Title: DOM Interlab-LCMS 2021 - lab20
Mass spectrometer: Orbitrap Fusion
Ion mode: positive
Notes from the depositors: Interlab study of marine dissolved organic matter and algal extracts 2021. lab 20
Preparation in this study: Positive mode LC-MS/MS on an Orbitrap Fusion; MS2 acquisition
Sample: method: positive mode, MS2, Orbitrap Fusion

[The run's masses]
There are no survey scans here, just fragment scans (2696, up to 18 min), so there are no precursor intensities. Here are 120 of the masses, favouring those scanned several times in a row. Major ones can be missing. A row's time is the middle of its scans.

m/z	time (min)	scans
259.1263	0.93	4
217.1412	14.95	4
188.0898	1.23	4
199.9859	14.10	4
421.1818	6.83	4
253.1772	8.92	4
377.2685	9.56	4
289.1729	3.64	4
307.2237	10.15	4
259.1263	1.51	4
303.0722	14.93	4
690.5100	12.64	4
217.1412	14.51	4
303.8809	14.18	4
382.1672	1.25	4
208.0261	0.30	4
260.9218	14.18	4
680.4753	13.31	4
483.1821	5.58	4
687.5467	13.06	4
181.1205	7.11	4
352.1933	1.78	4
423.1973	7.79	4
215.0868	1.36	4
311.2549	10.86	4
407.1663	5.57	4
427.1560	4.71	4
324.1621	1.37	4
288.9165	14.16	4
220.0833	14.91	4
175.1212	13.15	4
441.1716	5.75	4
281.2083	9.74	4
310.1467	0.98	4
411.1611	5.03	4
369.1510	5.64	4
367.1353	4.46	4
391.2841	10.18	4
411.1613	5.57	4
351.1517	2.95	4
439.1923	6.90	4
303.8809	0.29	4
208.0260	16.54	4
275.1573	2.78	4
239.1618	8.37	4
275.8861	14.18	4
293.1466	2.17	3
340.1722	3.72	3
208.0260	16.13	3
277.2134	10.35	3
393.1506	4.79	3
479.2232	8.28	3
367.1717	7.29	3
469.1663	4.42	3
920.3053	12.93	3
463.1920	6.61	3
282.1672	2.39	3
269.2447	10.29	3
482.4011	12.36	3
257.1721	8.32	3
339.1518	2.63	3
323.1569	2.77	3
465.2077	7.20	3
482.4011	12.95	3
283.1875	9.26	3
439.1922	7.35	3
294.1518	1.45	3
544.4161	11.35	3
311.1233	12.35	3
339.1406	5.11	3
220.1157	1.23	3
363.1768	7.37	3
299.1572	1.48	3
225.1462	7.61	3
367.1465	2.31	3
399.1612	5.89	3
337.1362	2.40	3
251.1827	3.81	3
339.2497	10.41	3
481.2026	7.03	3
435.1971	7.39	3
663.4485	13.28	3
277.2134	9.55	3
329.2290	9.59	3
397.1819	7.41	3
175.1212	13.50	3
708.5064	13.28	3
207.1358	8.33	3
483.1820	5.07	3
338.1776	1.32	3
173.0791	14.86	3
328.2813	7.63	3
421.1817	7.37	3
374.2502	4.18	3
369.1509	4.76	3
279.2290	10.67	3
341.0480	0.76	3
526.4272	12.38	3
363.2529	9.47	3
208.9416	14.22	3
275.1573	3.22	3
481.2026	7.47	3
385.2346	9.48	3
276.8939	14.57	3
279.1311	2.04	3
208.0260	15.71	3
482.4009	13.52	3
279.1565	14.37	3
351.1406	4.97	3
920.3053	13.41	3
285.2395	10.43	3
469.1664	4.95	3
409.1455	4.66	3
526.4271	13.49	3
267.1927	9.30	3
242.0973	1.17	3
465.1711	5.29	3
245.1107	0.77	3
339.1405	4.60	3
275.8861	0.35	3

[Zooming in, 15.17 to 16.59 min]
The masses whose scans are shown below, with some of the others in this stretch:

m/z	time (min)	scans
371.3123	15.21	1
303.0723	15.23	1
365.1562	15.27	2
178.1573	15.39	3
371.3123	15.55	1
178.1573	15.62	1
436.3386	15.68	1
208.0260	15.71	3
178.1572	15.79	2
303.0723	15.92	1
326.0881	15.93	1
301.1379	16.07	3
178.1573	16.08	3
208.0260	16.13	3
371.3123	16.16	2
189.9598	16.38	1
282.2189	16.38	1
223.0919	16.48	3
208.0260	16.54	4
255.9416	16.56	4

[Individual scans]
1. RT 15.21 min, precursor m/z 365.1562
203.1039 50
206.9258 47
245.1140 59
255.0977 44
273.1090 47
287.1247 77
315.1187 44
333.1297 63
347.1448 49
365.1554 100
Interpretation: Likely formula C19H24O7 ([M+H]+, ion C19H25O7+).
Peak formulas, by exact mass:
  365.1554 C19H25O7+ precursor
  347.1448 C19H23O6+ (H2O lost)
  333.1297 C18H21O6+ (CH4O lost)
  315.1187 C18H19O5+
  287.1247 C17H19O4+ (C2H6O3 lost)
  273.1090 C16H17O4+ (C3H8O3 lost)
  255.0977 C16H15O3+
  245.1140 C15H17O3+ (C4H8O4 lost)
  203.1039 C13H15O2+ (C6H10O5 lost)

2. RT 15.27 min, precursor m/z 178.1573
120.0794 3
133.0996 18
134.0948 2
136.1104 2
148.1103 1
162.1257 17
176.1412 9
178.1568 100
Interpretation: Likely formula C12H19N ([M+H]+, ion C12H20N+). Likely class: Benzene and substituted derivatives.
Possible structures for C12H19N [M+H]+ (probability):
  2,6-Diisopropylaniline, CC(C)c1cccc(C(C)C)c1N 0.31
  other 0.69
Peak formulas, by exact mass:
  178.1568 C12H20N+ precursor
  162.1257 C11H16N+ (CH4 lost)
  148.1103 C10H14N+ (C2H6 lost)
  136.1104 C9H14N+ (C3H6 lost)
  134.0948 C9H12N+ (C3H8 lost)
  133.0996 C10H13+ (C2H7N lost)
  120.0794 C8H10N+ (C4H10 lost)

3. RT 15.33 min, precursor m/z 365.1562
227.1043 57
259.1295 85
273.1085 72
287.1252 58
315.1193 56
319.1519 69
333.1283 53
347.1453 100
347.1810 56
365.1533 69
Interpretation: Likely formula C19H24O7 ([M+H]+, ion C19H25O7+).
Possible structures for C19H24O7 [M+H]+ (probability):
  COC(=O)C1C2C(C)C(=O)OC2(CCC(=O)O)C2CCC3CC12CC3=O 0.05
  Nagilactone B, CC(C)c1oc(=O)cc2c1C(O)C1OC(=O)C3(C)CC(O)C(O)C2(C)C13 0.04
  COC(=O)C1C2C3(C)CC(O)C(O)C2(OC3=O)C2CCC3CC12CC3=O 0.03
  other 0.88
Peak formulas, by exact mass:
  365.1533 C19H25O7+ precursor
  347.1453 C19H23O6+ (H2O lost)
  333.1283 C18H21O6+ (CH4O lost)
  315.1193 C18H19O5+
  287.1252 C17H19O4+ (C2H6O3 lost)
  273.1085 C16H17O4+ (C3H8O3 lost)
  259.1295 C16H19O3+ (C3H6O4 lost)
  227.1043 C15H15O2+ (C4H10O5 lost)

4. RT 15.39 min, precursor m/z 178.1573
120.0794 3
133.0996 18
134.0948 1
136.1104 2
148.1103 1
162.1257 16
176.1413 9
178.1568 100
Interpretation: Likely formula C12H19N ([M+H]+, ion C12H20N+). Likely class: Benzene and substituted derivatives.
Possible structures for C12H19N [M+H]+ (probability):
  2,6-Diisopropylaniline, CC(C)c1cccc(C(C)C)c1N 0.31
  other 0.69
Peak formulas, by exact mass:
  178.1568 C12H20N+ precursor
  162.1257 C11H16N+ (CH4 lost)
  148.1103 C10H14N+ (C2H6 lost)
  136.1104 C9H14N+ (C3H6 lost)
  134.0948 C9H12N+ (C3H8 lost)
  133.0996 C10H13+ (C2H7N lost)
  120.0794 C8H10N+ (C4H10 lost)

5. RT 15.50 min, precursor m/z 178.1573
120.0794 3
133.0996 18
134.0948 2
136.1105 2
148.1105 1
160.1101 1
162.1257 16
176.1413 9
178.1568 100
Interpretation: Likely formula C12H19N ([M+H]+, ion C12H20N+). Likely class: Benzene and substituted derivatives.
Possible structures for C12H19N [M+H]+ (probability):
  2,6-Diisopropylaniline, CC(C)c1cccc(C(C)C)c1N 0.31
  other 0.69
Peak formulas, by exact mass:
  178.1568 C12H20N+ precursor
  162.1257 C11H16N+ (CH4 lost)
  136.1105 C9H14N+ (C3H6 lost)
  134.0948 C9H12N+ (C3H8 lost)
  133.0996 C10H13+ (C2H7N lost)
  120.0794 C8H10N+ (C4H10 lost)

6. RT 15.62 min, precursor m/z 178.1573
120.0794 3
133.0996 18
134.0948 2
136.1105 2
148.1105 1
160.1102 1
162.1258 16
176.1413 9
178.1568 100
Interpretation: Likely formula C12H19N ([M+H]+, ion C12H20N+). Likely class: Benzene and substituted derivatives.
Possible structures for C12H19N [M+H]+ (probability):
  2,6-Diisopropylaniline, CC(C)c1cccc(C(C)C)c1N 0.31
  other 0.69
Peak formulas, by exact mass:
  178.1568 C12H20N+ precursor
  162.1258 C11H16N+ (CH4 lost)
  148.1105 C10H14N+ (C2H6 lost)
  136.1105 C9H14N+ (C3H6 lost)
  134.0948 C9H12N+ (C3H8 lost)
  133.0996 C10H13+ (C2H7N lost)
  120.0794 C8H10N+ (C4H10 lost)

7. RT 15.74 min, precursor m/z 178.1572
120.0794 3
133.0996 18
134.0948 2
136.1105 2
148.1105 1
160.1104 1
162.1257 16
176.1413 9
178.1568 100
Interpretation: Likely formula C12H19N ([M+H]+, ion C12H20N+). Likely class: Benzene and substituted derivatives.
Possible structures for C12H19N [M+H]+ (probability):
  2,6-Diisopropylaniline, CC(C)c1cccc(C(C)C)c1N 0.31
  other 0.69
Peak formulas, by exact mass:
  178.1568 C12H20N+ precursor
  162.1257 C11H16N+ (CH4 lost)
  148.1105 C10H14N+ (C2H6 lost)
  136.1105 C9H14N+ (C3H6 lost)
  134.0948 C9H12N+ (C3H8 lost)
  133.0996 C10H13+ (C2H7N lost)
  120.0794 C8H10N+ (C4H10 lost)

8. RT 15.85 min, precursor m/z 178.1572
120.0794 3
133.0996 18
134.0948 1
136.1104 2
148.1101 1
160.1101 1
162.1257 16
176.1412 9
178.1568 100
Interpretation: Likely formula C12H19N ([M+H]+, ion C12H20N+). Likely class: Benzene and substituted derivatives.
Possible structures for C12H19N [M+H]+ (probability):
  2,6-Diisopropylaniline, CC(C)c1cccc(C(C)C)c1N 0.31
  other 0.69
Peak formulas, by exact mass:
  178.1568 C12H20N+ precursor
  162.1257 C11H16N+ (CH4 lost)
  148.1101 C10H14N+ (C2H6 lost)
  136.1104 C9H14N+ (C3H6 lost)
  134.0948 C9H12N+ (C3H8 lost)
  133.0996 C10H13+ (C2H7N lost)
  120.0794 C8H10N+ (C4H10 lost)

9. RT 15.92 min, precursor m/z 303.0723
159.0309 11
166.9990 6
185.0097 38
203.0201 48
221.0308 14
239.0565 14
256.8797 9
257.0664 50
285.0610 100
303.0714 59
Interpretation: Mass differences fit H2O to 285.0610, CH2O2 to 257.0664, CH2O2 + H2O to 239.0565.

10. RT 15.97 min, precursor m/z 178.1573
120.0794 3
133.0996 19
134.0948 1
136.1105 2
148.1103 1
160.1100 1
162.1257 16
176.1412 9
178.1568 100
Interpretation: Likely formula C12H19N ([M+H]+, ion C12H20N+). Likely class: Benzene and substituted derivatives.
Possible structures for C12H19N [M+H]+ (probability):
  2,6-Diisopropylaniline, CC(C)c1cccc(C(C)C)c1N 0.31
  other 0.69
Peak formulas, by exact mass:
  178.1568 C12H20N+ precursor
  162.1257 C11H16N+ (CH4 lost)
  148.1103 C10H14N+ (C2H6 lost)
  136.1105 C9H14N+ (C3H6 lost)
  134.0948 C9H12N+ (C3H8 lost)
  133.0996 C10H13+ (C2H7N lost)
  120.0794 C8H10N+ (C4H10 lost)

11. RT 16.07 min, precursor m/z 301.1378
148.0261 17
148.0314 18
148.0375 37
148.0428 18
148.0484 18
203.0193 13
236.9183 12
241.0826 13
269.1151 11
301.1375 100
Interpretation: By mass alone: 148.0484 C7H6N3O+.

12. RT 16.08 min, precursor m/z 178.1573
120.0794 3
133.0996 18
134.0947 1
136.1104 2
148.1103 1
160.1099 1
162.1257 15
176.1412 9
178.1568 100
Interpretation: Likely formula C12H19N ([M+H]+, ion C12H20N+). Likely class: Benzene and substituted derivatives.
Possible structures for C12H19N [M+H]+ (probability):
  2,6-Diisopropylaniline, CC(C)c1cccc(C(C)C)c1N 0.31
  other 0.69
Peak formulas, by exact mass:
  178.1568 C12H20N+ precursor
  162.1257 C11H16N+ (CH4 lost)
  148.1103 C10H14N+ (C2H6 lost)
  136.1104 C9H14N+ (C3H6 lost)
  134.0947 C9H12N+ (C3H8 lost)
  133.0996 C10H13+ (C2H7N lost)
  120.0794 C8H10N+ (C4H10 lost)

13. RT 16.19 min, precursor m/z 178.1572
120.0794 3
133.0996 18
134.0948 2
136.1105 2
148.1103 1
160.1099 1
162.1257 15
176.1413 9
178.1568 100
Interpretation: Likely formula C12H19N ([M+H]+, ion C12H20N+). Likely class: Benzene and substituted derivatives.
Possible structures for C12H19N [M+H]+ (probability):
  2,6-Diisopropylaniline, CC(C)c1cccc(C(C)C)c1N 0.31
  other 0.69
Peak formulas, by exact mass:
  178.1568 C12H20N+ precursor
  162.1257 C11H16N+ (CH4 lost)
  148.1103 C10H14N+ (C2H6 lost)
  136.1105 C9H14N+ (C3H6 lost)
  134.0948 C9H12N+ (C3H8 lost)
  133.0996 C10H13+ (C2H7N lost)
  120.0794 C8H10N+ (C4H10 lost)

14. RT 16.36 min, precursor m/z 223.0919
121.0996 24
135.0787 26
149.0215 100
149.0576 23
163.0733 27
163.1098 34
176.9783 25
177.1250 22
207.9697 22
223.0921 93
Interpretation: Composition C10H16NaO4+; not identified further. This ion alone may not settle the call.

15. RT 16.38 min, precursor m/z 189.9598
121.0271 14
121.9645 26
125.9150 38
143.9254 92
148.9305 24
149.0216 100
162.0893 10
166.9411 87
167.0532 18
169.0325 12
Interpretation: Reads as inorganic or metal-containing ion.

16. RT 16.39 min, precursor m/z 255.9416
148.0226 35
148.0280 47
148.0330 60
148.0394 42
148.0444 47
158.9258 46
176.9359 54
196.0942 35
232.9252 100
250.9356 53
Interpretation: Reads as inorganic or metal-containing ion. A better scan would help confirm this.

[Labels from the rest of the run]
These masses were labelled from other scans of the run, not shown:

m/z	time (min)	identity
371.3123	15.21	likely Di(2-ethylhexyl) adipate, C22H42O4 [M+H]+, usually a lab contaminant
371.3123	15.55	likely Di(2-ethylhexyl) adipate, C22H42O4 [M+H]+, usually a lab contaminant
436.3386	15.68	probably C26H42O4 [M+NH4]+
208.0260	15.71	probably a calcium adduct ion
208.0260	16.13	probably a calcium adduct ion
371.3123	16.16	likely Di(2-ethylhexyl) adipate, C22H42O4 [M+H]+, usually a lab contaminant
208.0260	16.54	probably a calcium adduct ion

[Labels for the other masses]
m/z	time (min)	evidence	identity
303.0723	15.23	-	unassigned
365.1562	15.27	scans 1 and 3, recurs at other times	probably C19H24O7 [M+H]+ (perhaps background, or a peak's tail)
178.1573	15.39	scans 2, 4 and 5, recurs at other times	probably C12H19N [M+H]+ (perhaps background, or a peak's tail)
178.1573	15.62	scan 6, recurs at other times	probably C12H19N [M+H]+ (perhaps background, or a peak's tail)
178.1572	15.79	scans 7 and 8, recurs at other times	probably C12H19N [M+H]+ (perhaps background, or a peak's tail)
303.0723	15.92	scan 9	unassigned
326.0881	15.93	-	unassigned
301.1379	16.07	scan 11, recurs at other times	unassigned (perhaps background, or a peak's tail)
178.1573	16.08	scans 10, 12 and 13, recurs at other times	probably C12H19N [M+H]+ (perhaps background, or a peak's tail)
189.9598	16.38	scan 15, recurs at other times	probably an inorganic or metal-containing ion (perhaps background, or a peak's tail)
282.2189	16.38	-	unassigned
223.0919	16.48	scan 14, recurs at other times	probably C10H16NaO4+ (perhaps background, or a peak's tail)
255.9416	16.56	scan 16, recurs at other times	probably an inorganic or metal-containing ion (perhaps background, or a peak's tail)